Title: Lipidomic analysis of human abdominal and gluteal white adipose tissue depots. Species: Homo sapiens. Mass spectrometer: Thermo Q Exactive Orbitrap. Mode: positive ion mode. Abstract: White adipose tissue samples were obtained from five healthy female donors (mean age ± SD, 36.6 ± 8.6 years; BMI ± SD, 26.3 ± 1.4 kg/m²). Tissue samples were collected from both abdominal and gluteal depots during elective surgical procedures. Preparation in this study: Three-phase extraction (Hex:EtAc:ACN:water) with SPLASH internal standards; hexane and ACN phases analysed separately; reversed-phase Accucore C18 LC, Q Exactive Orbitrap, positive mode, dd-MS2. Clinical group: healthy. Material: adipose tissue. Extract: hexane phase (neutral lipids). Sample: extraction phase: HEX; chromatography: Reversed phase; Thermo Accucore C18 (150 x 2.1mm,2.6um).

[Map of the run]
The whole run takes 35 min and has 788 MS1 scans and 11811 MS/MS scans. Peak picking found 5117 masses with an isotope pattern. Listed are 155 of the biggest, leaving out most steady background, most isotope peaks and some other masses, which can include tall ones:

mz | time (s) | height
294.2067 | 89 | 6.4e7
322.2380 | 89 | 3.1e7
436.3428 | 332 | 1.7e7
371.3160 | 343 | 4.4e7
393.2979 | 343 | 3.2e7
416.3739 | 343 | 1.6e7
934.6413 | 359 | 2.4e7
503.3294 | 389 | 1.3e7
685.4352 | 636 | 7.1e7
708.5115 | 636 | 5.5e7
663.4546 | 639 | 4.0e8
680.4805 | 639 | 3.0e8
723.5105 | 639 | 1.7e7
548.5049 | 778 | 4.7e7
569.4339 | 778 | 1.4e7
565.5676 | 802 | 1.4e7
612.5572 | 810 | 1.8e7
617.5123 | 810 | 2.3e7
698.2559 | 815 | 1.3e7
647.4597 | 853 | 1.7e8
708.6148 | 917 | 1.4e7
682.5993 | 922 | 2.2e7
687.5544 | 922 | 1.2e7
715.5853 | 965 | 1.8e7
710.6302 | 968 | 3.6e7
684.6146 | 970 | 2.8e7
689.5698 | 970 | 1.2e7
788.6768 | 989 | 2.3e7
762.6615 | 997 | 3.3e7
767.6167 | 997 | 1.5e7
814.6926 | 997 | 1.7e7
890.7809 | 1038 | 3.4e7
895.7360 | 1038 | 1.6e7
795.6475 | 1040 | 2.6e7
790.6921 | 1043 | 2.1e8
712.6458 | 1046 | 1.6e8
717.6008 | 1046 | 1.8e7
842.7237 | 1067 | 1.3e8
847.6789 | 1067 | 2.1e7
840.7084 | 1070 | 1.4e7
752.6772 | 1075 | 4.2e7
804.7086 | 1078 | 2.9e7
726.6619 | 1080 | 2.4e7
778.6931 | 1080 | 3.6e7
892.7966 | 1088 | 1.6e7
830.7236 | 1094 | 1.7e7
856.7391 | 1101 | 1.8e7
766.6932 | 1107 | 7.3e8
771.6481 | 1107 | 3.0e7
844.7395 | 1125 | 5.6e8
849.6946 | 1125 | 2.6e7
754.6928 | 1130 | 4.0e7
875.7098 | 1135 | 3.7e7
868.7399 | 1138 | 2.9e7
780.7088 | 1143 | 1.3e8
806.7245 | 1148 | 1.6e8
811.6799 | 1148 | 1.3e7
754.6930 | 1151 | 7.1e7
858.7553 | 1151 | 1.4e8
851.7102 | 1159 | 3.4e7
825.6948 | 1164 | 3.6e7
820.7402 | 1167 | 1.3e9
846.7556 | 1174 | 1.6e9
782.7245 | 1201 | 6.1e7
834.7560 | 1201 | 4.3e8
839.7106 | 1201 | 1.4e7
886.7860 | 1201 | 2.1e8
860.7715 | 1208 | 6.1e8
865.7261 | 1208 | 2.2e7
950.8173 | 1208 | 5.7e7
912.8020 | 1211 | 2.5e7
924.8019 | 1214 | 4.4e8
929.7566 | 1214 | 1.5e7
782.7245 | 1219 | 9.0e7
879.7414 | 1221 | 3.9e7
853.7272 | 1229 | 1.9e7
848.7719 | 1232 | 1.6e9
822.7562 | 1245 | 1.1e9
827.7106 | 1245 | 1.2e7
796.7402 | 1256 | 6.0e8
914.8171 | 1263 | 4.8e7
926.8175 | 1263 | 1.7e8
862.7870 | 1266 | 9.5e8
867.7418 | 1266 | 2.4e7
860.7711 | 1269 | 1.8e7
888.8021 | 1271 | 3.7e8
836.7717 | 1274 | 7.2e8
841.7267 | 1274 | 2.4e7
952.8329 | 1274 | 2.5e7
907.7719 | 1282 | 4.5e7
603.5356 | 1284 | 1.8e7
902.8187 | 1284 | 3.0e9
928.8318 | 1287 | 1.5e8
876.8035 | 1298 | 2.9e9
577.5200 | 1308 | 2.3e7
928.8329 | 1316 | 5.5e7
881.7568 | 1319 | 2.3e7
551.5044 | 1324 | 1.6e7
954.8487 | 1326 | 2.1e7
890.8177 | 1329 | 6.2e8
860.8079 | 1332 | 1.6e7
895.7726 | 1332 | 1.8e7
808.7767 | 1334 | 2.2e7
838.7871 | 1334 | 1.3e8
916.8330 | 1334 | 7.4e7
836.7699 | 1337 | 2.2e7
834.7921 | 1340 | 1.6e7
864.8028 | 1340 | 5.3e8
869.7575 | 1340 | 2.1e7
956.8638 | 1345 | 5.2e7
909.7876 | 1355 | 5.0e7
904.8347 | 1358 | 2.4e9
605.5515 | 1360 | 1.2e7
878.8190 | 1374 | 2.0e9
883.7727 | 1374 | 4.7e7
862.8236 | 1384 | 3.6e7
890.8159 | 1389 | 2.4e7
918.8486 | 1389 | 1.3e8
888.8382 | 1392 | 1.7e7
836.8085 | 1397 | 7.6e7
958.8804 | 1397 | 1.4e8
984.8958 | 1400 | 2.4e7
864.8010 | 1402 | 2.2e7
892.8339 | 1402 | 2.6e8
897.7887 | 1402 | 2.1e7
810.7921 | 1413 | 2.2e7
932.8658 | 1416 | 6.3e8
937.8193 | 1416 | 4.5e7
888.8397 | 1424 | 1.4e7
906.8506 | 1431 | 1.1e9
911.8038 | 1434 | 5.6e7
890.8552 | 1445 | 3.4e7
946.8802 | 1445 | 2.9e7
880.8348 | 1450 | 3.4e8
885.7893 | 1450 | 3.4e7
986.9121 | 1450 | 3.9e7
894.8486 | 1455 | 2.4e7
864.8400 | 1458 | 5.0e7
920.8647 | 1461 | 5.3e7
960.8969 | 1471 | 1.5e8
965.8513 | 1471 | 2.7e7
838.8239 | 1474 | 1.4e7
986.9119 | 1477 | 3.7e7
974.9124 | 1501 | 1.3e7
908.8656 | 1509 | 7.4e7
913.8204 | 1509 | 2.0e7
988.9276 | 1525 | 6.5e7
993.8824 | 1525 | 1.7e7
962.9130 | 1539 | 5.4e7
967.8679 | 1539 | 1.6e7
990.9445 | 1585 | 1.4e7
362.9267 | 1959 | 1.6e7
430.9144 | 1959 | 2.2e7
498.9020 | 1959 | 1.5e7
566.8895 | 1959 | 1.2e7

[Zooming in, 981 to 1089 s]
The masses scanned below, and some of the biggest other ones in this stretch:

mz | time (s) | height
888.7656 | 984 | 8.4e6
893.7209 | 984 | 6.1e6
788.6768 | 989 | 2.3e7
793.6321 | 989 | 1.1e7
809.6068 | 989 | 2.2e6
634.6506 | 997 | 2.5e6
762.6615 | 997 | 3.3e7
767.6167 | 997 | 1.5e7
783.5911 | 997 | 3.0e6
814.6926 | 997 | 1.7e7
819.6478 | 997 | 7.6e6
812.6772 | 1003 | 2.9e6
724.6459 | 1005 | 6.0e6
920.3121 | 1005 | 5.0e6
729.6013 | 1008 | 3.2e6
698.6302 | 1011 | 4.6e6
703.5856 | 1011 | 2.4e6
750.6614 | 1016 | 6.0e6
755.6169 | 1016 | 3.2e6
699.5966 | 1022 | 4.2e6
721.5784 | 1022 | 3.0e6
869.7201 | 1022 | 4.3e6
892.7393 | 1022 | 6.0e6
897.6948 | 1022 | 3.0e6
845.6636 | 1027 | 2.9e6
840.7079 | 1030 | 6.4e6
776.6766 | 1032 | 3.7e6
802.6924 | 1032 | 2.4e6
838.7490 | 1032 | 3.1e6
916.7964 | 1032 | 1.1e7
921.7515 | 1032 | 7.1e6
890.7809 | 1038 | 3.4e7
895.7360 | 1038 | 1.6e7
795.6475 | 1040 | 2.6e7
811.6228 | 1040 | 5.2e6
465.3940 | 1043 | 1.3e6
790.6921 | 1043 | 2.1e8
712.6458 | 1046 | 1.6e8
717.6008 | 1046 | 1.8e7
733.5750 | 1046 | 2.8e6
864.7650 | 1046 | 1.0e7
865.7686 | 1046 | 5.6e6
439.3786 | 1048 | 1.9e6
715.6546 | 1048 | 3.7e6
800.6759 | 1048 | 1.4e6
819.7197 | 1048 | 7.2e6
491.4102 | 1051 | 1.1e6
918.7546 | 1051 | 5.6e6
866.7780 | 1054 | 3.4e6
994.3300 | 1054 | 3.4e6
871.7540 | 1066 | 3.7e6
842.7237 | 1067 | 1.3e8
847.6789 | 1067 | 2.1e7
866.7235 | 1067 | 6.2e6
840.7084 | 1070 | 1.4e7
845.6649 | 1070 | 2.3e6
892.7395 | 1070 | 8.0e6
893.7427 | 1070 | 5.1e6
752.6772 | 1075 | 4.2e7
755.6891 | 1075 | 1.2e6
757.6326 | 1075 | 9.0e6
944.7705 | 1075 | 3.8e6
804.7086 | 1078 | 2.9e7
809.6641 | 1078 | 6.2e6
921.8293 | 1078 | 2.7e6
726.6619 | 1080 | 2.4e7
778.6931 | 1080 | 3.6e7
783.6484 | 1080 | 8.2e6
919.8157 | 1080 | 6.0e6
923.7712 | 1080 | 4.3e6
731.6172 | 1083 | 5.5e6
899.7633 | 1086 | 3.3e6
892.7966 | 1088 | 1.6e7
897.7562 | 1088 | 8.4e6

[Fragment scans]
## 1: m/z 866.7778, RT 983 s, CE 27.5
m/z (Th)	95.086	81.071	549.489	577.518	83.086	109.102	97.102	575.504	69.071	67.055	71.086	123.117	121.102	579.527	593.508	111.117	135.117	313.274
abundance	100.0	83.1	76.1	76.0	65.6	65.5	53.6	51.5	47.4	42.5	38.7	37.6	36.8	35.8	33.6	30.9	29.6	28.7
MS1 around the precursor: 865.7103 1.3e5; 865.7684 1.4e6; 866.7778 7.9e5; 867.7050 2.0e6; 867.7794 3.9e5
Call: Assigned product ions: 549.489 C35H65O4+, 95.086 C7H11+, 83.086 C6H11+, 81.071 C6H9+. Ion formula C53H104NO7+; adduct and structure open. Class: Glycerolipids.

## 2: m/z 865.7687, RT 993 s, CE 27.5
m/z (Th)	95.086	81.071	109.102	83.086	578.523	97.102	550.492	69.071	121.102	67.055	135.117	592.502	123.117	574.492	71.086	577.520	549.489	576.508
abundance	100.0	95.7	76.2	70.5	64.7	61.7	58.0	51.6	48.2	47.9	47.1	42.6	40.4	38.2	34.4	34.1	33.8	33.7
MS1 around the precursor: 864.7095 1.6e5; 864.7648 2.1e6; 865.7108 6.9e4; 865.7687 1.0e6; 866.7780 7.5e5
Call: Tentative composition C53H102NO7+.

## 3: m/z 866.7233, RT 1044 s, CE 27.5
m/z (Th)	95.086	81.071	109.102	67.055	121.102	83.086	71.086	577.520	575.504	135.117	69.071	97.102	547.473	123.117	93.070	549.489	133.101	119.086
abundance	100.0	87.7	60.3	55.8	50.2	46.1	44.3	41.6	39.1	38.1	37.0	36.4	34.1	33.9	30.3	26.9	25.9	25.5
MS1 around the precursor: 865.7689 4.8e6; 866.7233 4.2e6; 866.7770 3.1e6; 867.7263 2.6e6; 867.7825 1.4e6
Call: Assigned ions: 109.102 C8H13+, 95.086 C7H11+, 81.071 C6H9+. Ion formula C55H96NO6+; adduct and structure open. Class: Glycerolipids.

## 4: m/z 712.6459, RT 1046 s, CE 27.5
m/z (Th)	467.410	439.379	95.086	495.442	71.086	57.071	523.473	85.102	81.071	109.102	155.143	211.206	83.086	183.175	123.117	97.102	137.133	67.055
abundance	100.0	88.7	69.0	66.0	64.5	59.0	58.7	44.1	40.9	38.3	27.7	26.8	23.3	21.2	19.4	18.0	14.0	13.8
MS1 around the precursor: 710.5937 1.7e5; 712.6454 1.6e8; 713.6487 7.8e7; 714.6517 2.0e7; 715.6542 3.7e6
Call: Assigned ions: 467.410 C29H55O4+, 439.379 C27H51O4+, 95.086 C7H11+. Level 3: TG 40:0 | C43H82O6 | [M+NH4]+.

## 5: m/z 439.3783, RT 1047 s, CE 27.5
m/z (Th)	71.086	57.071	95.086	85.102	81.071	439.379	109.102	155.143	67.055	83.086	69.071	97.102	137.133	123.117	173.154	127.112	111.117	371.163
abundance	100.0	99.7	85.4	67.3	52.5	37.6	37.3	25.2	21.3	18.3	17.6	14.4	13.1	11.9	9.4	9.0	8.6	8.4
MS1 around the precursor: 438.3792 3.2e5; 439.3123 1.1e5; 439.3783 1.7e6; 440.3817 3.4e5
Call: Elutes with scan 4, which has this ion among its fragments, so it may be a piece formed before the scan. Without that clue: Assigned ions: 71.086 C5H11+, 57.071 C4H9+. C27H51O4+; most likely C27H52O5 as [M+H-H2O]+. No structure assigned.

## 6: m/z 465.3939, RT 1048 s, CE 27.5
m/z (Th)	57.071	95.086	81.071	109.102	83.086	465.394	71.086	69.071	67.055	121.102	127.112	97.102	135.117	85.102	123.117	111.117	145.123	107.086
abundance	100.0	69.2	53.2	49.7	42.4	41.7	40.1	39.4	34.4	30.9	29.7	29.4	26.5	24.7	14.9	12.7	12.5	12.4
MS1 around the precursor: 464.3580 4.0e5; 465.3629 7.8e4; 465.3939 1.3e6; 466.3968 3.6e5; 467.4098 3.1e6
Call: Assigned product ions: 95.086 C7H11+, 81.071 C6H9+, 57.071 C4H9+. C29H53O4+; most likely C29H54O5 as [M+H-H2O]+. No structure assigned.

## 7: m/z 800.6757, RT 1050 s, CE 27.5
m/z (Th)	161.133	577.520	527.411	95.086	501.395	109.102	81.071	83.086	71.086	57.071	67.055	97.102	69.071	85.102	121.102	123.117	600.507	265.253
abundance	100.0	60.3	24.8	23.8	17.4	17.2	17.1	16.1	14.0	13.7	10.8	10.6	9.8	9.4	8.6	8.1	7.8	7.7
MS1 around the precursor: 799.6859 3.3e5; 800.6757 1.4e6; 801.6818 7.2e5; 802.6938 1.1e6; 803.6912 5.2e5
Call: Ion formula C48H91NNaO6+; adduct and structure open. This ion alone may not settle the call.

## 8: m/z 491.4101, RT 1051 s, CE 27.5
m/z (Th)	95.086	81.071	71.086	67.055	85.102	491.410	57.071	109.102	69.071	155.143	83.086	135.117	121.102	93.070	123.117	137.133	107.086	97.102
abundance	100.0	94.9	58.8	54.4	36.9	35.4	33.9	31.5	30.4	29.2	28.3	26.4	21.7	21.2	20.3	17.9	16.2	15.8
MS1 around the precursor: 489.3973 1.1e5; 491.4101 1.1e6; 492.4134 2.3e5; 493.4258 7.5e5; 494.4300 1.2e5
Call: Assigned ions: 95.086 C7H11+, 81.071 C6H9+, 71.086 C5H11+, 67.055 C5H7+. Ion formula C31H55O4+; adduct and structure open.

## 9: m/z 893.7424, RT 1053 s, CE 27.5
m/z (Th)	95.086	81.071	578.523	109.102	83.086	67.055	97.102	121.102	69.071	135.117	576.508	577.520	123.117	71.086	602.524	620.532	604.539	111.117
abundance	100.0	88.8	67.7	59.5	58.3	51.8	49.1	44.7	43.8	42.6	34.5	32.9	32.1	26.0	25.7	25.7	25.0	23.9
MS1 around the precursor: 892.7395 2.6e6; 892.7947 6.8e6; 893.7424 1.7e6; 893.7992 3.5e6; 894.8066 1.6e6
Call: Tentative composition C57H98NO6+. The spectrum may be mixed.

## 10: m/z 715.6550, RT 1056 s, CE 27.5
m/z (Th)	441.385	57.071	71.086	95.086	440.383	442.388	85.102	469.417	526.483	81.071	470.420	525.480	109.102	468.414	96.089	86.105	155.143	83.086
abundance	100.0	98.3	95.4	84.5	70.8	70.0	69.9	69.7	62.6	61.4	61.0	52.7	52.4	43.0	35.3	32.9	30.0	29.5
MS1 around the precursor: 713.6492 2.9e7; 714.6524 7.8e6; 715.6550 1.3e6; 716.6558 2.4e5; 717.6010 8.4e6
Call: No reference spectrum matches. No confident formula. By mass alone: 109.102 C8H13+, 95.086 C7H11+, 85.102 C6H13+, 81.071 C6H9+, 71.086 C5H11+.

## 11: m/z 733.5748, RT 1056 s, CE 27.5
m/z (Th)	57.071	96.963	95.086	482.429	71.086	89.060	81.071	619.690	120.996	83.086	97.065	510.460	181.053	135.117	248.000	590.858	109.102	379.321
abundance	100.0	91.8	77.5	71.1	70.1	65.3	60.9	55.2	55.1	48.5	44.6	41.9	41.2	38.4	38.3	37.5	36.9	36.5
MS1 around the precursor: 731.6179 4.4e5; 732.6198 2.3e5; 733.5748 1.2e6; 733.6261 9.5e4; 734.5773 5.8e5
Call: Appears at about the same time as scan 4, and the two masses fit one molecule, C43H82O6, as [M+NH4]+ there and [M+K]+ here. So this ion is probably C43H82KO6+.

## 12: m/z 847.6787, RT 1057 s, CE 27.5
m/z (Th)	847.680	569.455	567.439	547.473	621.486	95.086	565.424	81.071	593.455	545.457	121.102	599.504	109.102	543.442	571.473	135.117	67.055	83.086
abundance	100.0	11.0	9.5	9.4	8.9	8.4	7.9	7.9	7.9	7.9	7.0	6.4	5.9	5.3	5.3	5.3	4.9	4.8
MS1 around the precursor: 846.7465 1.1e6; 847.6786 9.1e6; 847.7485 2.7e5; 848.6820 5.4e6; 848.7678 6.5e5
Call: Tentative composition C53H92NaO6+.

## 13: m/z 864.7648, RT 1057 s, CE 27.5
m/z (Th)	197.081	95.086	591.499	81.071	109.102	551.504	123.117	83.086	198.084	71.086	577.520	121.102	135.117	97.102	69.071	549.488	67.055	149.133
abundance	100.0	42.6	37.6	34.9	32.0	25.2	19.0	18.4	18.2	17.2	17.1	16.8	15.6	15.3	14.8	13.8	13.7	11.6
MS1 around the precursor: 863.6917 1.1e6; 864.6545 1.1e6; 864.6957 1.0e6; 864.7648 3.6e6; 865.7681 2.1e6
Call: Peaks explained: 551.504 C35H67O4+, 197.081 C10H13O4+, 109.102 C8H13+, 95.086 C7H11+, 83.086 C6H11+, 81.071 C6H9+. Tentative composition C53H102NO7+.

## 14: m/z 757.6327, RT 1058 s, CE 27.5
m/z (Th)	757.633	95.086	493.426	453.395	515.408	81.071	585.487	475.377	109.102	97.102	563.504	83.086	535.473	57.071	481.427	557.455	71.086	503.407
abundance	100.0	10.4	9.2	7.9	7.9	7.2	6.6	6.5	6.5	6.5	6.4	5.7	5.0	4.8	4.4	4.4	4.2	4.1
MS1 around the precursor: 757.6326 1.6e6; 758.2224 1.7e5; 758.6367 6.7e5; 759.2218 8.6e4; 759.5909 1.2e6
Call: Fragment formulas: 585.487 C36H66NaO4+, 515.408 C31H56NaO4+, 95.086 C7H11+, 81.071 C6H9+. Tentative composition C46H86NaO6+.

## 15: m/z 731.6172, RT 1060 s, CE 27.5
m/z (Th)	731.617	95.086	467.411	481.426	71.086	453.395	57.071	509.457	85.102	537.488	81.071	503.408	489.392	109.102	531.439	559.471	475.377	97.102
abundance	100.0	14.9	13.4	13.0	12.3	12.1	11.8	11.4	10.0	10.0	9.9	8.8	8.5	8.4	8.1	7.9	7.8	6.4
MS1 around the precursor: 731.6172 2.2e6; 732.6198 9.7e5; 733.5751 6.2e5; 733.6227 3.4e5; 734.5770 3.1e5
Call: Tentative composition C44H84NaO6+.

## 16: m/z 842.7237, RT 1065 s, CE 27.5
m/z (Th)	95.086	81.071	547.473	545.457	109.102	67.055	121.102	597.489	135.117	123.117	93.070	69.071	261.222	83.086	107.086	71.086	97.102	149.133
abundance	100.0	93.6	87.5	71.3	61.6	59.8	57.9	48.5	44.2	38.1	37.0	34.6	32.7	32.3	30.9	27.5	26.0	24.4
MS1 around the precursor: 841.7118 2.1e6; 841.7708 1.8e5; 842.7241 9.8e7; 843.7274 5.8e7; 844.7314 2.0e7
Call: Fragments: 95.086 C7H11+, 81.071 C6H9+. Level 3: TG 50:5 | C53H92O6 | [M+NH4]+.

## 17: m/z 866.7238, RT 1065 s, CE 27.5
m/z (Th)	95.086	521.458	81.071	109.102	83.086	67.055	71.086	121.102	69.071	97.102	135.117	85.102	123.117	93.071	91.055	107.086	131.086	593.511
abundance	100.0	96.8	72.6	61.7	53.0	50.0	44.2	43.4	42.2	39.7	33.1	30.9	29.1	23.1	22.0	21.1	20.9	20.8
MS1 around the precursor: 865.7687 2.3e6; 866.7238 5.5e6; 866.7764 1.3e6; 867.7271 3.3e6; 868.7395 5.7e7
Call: Peaks explained: 521.458 C33H61O4+, 95.086 C7H11+. [M+NH4]+ of C55H92O6. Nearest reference: TG 52:7; the fit is partial. Only the total of carbons and double bonds is known.

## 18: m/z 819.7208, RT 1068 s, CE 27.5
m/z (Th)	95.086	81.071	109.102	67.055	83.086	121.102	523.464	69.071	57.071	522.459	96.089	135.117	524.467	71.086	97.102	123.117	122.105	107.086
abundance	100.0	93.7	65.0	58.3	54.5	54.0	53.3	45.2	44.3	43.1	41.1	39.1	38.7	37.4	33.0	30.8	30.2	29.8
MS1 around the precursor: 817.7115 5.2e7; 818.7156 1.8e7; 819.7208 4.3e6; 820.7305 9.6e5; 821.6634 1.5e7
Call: Tentative composition C50H95N2O6+. This ion alone may not settle the call.

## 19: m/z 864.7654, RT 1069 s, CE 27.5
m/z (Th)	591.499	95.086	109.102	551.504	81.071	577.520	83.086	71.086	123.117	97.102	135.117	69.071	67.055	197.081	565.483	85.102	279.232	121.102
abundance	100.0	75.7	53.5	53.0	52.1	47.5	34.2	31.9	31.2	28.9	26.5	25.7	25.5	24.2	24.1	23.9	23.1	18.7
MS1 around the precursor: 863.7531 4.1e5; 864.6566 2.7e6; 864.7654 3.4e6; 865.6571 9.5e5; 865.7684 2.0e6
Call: Peaks explained: 551.504 C35H67O4+, 109.102 C8H13+, 95.086 C7H11+, 81.071 C6H9+. Ion formula C53H102NO7+; adduct and structure open. Class: Glycerolipids.

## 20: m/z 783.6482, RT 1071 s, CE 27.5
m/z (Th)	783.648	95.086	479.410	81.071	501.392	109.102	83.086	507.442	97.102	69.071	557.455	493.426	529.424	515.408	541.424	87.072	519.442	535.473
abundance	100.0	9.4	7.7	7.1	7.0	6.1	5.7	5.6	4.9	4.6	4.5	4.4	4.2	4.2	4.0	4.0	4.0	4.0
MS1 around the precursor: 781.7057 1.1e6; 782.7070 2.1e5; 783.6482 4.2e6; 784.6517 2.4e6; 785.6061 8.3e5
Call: Fragments: 501.392 C30H54NaO4+, 109.102 C8H13+, 95.086 C7H11+, 81.071 C6H9+. C48H88NaO6+; most likely C48H88O6 as [M+Na]+. No structure assigned. Class: Glycerolipids.

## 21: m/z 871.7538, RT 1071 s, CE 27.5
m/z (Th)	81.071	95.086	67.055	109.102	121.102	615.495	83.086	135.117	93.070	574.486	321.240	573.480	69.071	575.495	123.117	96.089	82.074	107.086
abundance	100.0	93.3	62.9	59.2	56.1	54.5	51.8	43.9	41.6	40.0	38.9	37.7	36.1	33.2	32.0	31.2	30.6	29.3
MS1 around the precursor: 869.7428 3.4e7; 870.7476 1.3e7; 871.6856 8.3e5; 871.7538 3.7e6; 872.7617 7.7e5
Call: Tentative composition C54H99N2O6+. This ion alone may not settle the call.

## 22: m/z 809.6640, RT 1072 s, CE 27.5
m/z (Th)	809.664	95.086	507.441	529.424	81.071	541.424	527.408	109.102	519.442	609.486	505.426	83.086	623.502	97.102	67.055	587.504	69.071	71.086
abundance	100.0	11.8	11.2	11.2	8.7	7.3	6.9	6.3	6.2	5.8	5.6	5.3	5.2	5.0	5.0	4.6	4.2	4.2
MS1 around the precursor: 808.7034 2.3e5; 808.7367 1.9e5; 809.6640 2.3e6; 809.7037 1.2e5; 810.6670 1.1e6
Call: Assigned product ions: 529.424 C32H58NaO4+, 95.086 C7H11+. Tentative composition C50H90NaO6+.

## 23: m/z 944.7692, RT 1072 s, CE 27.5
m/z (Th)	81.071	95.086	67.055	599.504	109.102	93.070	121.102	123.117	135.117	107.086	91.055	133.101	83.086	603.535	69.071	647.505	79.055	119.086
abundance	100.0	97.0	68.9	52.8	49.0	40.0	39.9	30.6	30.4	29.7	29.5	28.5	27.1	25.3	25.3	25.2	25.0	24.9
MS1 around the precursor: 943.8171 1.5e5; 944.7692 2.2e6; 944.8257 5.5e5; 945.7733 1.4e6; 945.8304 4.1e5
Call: Fragment formulas: 95.086 C7H11+, 81.071 C6H9+, 67.055 C5H7+. C61H102NO6+; most likely C61H98O6 as [M+NH4]+. No structure assigned.

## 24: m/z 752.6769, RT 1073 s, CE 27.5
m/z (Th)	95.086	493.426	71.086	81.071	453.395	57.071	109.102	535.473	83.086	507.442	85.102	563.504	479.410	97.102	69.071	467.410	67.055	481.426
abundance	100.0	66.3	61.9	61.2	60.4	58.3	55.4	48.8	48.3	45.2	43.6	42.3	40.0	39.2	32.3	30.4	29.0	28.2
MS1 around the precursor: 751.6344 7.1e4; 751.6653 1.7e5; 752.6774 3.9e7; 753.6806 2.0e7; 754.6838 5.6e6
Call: Peaks explained: 493.426 C31H57O4+, 95.086 C7H11+, 81.071 C6H9+, 71.086 C5H11+. triacylglycerol; TG 43:1; C46H86O6; [M+NH4]+.

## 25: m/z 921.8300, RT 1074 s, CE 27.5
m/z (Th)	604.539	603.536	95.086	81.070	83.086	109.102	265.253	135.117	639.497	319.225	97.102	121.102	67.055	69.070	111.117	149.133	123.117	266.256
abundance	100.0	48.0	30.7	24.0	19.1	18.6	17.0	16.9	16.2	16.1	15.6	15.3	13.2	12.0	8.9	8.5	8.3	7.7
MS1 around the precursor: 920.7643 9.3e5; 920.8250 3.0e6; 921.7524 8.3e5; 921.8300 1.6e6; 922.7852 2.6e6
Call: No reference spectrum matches. No confident formula. By mass alone: 109.102 C8H13+, 97.102 C7H13+, 95.086 C7H11+, 83.086 C6H11+, 81.070 C6H9+.

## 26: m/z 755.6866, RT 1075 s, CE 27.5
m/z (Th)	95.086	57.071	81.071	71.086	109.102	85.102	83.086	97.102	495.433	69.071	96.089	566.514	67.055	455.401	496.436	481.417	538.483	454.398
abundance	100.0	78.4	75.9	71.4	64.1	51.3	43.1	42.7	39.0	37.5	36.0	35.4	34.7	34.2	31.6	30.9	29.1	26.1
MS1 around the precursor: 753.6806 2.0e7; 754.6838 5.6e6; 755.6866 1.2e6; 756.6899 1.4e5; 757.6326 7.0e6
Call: Ion formula C45H91N2O6+; adduct and structure open. This ion alone may not settle the call.

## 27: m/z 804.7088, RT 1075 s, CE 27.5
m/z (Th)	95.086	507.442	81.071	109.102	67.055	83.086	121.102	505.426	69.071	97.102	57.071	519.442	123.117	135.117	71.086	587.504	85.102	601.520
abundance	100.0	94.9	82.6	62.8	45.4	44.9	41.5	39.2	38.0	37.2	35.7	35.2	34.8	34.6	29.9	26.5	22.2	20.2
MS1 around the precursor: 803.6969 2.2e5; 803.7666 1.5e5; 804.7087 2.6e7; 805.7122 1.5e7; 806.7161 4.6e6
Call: Fragment formulas: 507.442 C32H59O4+, 109.102 C8H13+, 95.086 C7H11+, 83.086 C6H11+, 81.071 C6H9+, 67.055 C5H7+. Level 3: TG 47:3 | C50H90O6 | [M+NH4]+.

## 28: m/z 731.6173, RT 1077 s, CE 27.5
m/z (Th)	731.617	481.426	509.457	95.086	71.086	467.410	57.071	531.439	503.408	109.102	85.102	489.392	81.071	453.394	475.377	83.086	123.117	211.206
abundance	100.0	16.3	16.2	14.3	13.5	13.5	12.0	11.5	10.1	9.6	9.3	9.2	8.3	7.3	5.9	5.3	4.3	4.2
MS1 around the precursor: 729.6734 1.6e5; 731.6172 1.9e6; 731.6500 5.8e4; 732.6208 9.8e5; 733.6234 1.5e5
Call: Peaks explained: 531.439 C32H60NaO4+, 503.408 C30H56NaO4+, 109.102 C8H13+, 95.086 C7H11+, 71.086 C5H11+, 57.071 C4H9+. Tentative composition C44H84NaO6+.

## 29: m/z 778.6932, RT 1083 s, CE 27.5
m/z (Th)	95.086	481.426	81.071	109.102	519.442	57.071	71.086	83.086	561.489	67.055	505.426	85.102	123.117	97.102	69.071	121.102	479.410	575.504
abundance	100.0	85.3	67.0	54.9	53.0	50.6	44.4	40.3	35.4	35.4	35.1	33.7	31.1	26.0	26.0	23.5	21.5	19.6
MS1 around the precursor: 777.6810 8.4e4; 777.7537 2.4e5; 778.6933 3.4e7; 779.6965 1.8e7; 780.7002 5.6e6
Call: This mass peaks at the same time as that of scan 20, and together they fit one molecule, C48H88O6, as [M+Na]+ there and [M+NH4]+ here. Fragment formulas: 519.442 C33H59O4+, 481.426 C30H57O4+, 109.102 C8H13+, 95.086 C7H11+, 81.071 C6H9+, 57.071 C4H9+. [M+NH4]+ of TG 45:2, C48H88O6 (rule-based lipid annotation).

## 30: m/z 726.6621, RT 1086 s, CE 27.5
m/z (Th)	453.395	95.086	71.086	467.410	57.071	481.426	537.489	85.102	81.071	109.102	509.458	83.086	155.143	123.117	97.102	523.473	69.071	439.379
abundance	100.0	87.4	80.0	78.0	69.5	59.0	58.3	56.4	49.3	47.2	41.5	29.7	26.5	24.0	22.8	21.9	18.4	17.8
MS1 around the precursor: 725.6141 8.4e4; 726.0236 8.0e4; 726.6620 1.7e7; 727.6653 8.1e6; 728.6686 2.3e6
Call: Fragment formulas: 481.426 C30H57O4+, 467.410 C29H55O4+, 453.395 C28H53O4+, 95.086 C7H11+, 71.086 C5H11+, 57.071 C4H9+. Level 3: TG 41:0 | C44H84O6 | [M+NH4]+.

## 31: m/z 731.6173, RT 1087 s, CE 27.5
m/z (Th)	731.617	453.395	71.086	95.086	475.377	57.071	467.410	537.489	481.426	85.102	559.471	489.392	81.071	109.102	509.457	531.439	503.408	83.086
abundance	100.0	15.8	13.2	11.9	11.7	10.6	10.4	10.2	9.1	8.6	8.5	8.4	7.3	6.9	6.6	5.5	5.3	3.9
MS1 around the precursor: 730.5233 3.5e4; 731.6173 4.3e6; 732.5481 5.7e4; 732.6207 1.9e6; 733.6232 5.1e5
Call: Comes out with scan 30, and the two masses fit one molecule, C44H84O6, as [M+NH4]+ there and [M+Na]+ here. That would make the ion C44H84NaO6+.

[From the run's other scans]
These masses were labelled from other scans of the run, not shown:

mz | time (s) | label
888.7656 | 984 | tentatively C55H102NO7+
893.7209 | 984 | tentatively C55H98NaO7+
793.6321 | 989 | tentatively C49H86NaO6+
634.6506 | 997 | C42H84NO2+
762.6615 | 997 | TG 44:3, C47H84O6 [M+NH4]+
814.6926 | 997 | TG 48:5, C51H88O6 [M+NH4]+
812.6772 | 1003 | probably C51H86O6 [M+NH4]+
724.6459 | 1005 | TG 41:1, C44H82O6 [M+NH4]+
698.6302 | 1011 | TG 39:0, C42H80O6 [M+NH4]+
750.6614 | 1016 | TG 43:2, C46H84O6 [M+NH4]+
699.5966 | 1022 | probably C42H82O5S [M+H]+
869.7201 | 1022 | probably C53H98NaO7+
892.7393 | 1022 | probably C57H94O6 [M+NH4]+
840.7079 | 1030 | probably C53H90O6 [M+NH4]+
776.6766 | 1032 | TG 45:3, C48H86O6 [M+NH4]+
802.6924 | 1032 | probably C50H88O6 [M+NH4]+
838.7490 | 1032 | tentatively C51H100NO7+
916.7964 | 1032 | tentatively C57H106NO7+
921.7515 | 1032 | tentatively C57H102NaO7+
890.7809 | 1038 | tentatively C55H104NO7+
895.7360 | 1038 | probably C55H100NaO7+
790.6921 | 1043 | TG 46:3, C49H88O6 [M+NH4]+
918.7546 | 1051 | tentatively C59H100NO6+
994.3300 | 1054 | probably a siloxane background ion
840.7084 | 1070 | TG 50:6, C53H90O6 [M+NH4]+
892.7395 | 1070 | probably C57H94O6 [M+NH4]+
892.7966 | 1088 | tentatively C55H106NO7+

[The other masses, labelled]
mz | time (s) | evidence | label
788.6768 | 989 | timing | probably [M+NH4]+ of the molecule that gives 793.6321 (tentatively C49H86O6)
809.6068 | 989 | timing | probably [M+K]+ of the molecule that gives 793.6321 (tentatively C49H86O6)
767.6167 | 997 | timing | probably [M+Na]+ of the molecule that gives 762.6615 (TG 44:3)
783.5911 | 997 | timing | probably [M+K]+ of the molecule that gives 762.6615 (TG 44:3)
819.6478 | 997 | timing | probably [M+Na]+ of the molecule that gives 814.6926 (TG 48:5)
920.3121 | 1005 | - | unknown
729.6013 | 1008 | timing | probably [M+Na]+ of the molecule that gives 724.6459 (TG 41:1)
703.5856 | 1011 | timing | probably [M+Na]+ of the molecule that gives 698.6302 (TG 39:0)
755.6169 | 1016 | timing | probably [M+Na]+ of the molecule that gives 750.6614 (TG 43:2)
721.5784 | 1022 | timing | probably [M+Na]+ of the molecule that gives 699.5966 (C42H82O5S)
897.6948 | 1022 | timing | probably [M+Na]+ of the molecule that gives 892.7393 (C57H94O6)
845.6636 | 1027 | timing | probably [M+Na]+ of the molecule that gives 840.7079 (C53H90O6)
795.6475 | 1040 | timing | probably [M+Na]+ of the molecule that gives 790.6921 (TG 46:3)
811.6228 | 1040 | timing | probably [M+K]+ of the molecule that gives 790.6921 (TG 46:3)
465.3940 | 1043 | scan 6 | probably C29H54O5 [M+H-H2O]+
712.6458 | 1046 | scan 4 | TG 40:0, C43H82O6 [M+NH4]+
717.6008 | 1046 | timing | probably [M+Na]+ of the molecule that gives 712.6458 (TG 40:0)
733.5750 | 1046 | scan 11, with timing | probably [M+K]+ of the molecule that gives 712.6458 (TG 40:0)
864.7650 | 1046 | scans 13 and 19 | tentatively C53H102NO7+
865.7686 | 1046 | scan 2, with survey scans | probably an isotope peak of 864.7650
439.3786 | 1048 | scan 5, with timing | C27H51O4+, probably an in-source fragment of the molecule that gives 712.6458 (TG 40:0)
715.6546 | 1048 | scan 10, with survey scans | probably an isotope peak of 712.6458
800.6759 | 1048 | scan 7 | probably C48H91NNaO6+
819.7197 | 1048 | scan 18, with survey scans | probably an isotope peak of 816.7079, and not the ion that its scan alone suggests
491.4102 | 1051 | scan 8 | C31H55O4+
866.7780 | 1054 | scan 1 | C53H104NO7+
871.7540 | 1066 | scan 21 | tentatively C54H99N2O6+
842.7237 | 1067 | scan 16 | TG 50:5, C53H92O6 [M+NH4]+
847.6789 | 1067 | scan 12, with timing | probably [M+Na]+ of the molecule that gives 842.7237 (TG 50:5)
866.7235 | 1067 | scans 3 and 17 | tentatively TG 52:7 or an isomer, C55H92O6 [M+NH4]+
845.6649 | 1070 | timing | probably [M+Na]+ of the molecule that gives 840.7084 (TG 50:6)
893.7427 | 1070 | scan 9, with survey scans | probably an isotope peak of 892.7395
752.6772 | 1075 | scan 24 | TG 43:1, C46H86O6 [M+NH4]+
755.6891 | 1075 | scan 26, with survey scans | probably an isotope peak of 752.6772, and not the ion that its scan alone suggests
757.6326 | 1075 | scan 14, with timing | probably [M+Na]+ of the molecule that gives 752.6772 (TG 43:1)
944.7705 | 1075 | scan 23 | probably C61H98O6 [M+NH4]+
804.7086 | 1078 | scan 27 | TG 47:3, C50H90O6 [M+NH4]+
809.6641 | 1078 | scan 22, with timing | probably [M+Na]+ of the molecule that gives 804.7086 (TG 47:3)
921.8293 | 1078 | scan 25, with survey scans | probably an isotope peak of 919.8157
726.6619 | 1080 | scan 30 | TG 41:0, C44H84O6 [M+NH4]+
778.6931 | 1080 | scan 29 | TG 45:2, C48H88O6 [M+NH4]+
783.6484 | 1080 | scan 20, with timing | probably [M+Na]+ of the molecule that gives 778.6931 (TG 45:2)
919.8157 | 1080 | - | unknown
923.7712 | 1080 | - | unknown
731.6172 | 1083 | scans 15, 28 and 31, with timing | probably [M+Na]+ of the molecule that gives 726.6619 (TG 41:0)
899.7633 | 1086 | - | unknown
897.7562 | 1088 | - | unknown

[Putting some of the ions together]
- At 989 s, 3 masses probably come from one molecule, C49H86O6: 793.6321 [M+Na]+, 788.6768 [M+NH4]+ and 809.6068 [M+K]+.
- At 997 s, 3 masses probably come from one molecule, TG 44:3 (C47H84O6): 762.6615 [M+NH4]+, 767.6167 [M+Na]+ and 783.5911 [M+K]+.
- At 997 s, 2 masses probably come from one molecule, TG 48:5 (C51H88O6): 814.6926 [M+NH4]+ and 819.6478 [M+Na]+.
- At 1005 s, 2 masses probably come from one molecule, TG 41:1 (C44H82O6): 724.6459 [M+NH4]+ and 729.6013 [M+Na]+.
- At 1011 s, 2 masses probably come from one molecule, TG 39:0 (C42H80O6): 698.6302 [M+NH4]+ and 703.5856 [M+Na]+.
- At 1016 s, 2 masses probably come from one molecule, TG 43:2 (C46H84O6): 750.6614 [M+NH4]+ and 755.6169 [M+Na]+.
- At 1022 s, 2 masses probably come from one molecule, C57H94O6: 892.7393 [M+NH4]+ and 897.6948 [M+Na]+.
- At 1022 s, 2 masses probably come from one molecule, C42H82O5S: 699.5966 [M+H]+ and 721.5784 [M+Na]+.
- At 1030 s, 2 masses probably come from one molecule, C53H90O6: 840.7079 [M+NH4]+ and 845.6636 [M+Na]+.
- At 1043 s, 3 masses probably come from one molecule, TG 46:3 (C49H88O6): 790.6921 [M+NH4]+, 795.6475 [M+Na]+ and 811.6228 [M+K]+.
- At 1046 s, 4 masses probably come from one molecule, TG 40:0 (C43H82O6): 712.6458 [M+NH4]+, 717.6008 [M+Na]+, 733.5750 [M+K]+ and 439.3786 fragment.
- At 1067 s, 2 masses probably come from one molecule, TG 50:5 (C53H92O6): 842.7237 [M+NH4]+ and 847.6789 [M+Na]+.
- At 1070 s, 2 masses probably come from one molecule, TG 50:6 (C53H90O6): 840.7084 [M+NH4]+ and 845.6649 [M+Na]+.
- At 1075 s, 2 masses probably come from one molecule, TG 43:1 (C46H86O6): 752.6772 [M+NH4]+ and 757.6326 [M+Na]+.
- At 1078 s, 2 masses probably come from one molecule, TG 47:3 (C50H90O6): 804.7086 [M+NH4]+ and 809.6641 [M+Na]+.
- At 1080 s, 2 masses probably come from one molecule, TG 45:2 (C48H88O6): 778.6931 [M+NH4]+ and 783.6484 [M+Na]+.
- At 1080 s, 2 masses probably come from one molecule, TG 41:0 (C44H84O6): 726.6619 [M+NH4]+ and 731.6172 [M+Na]+.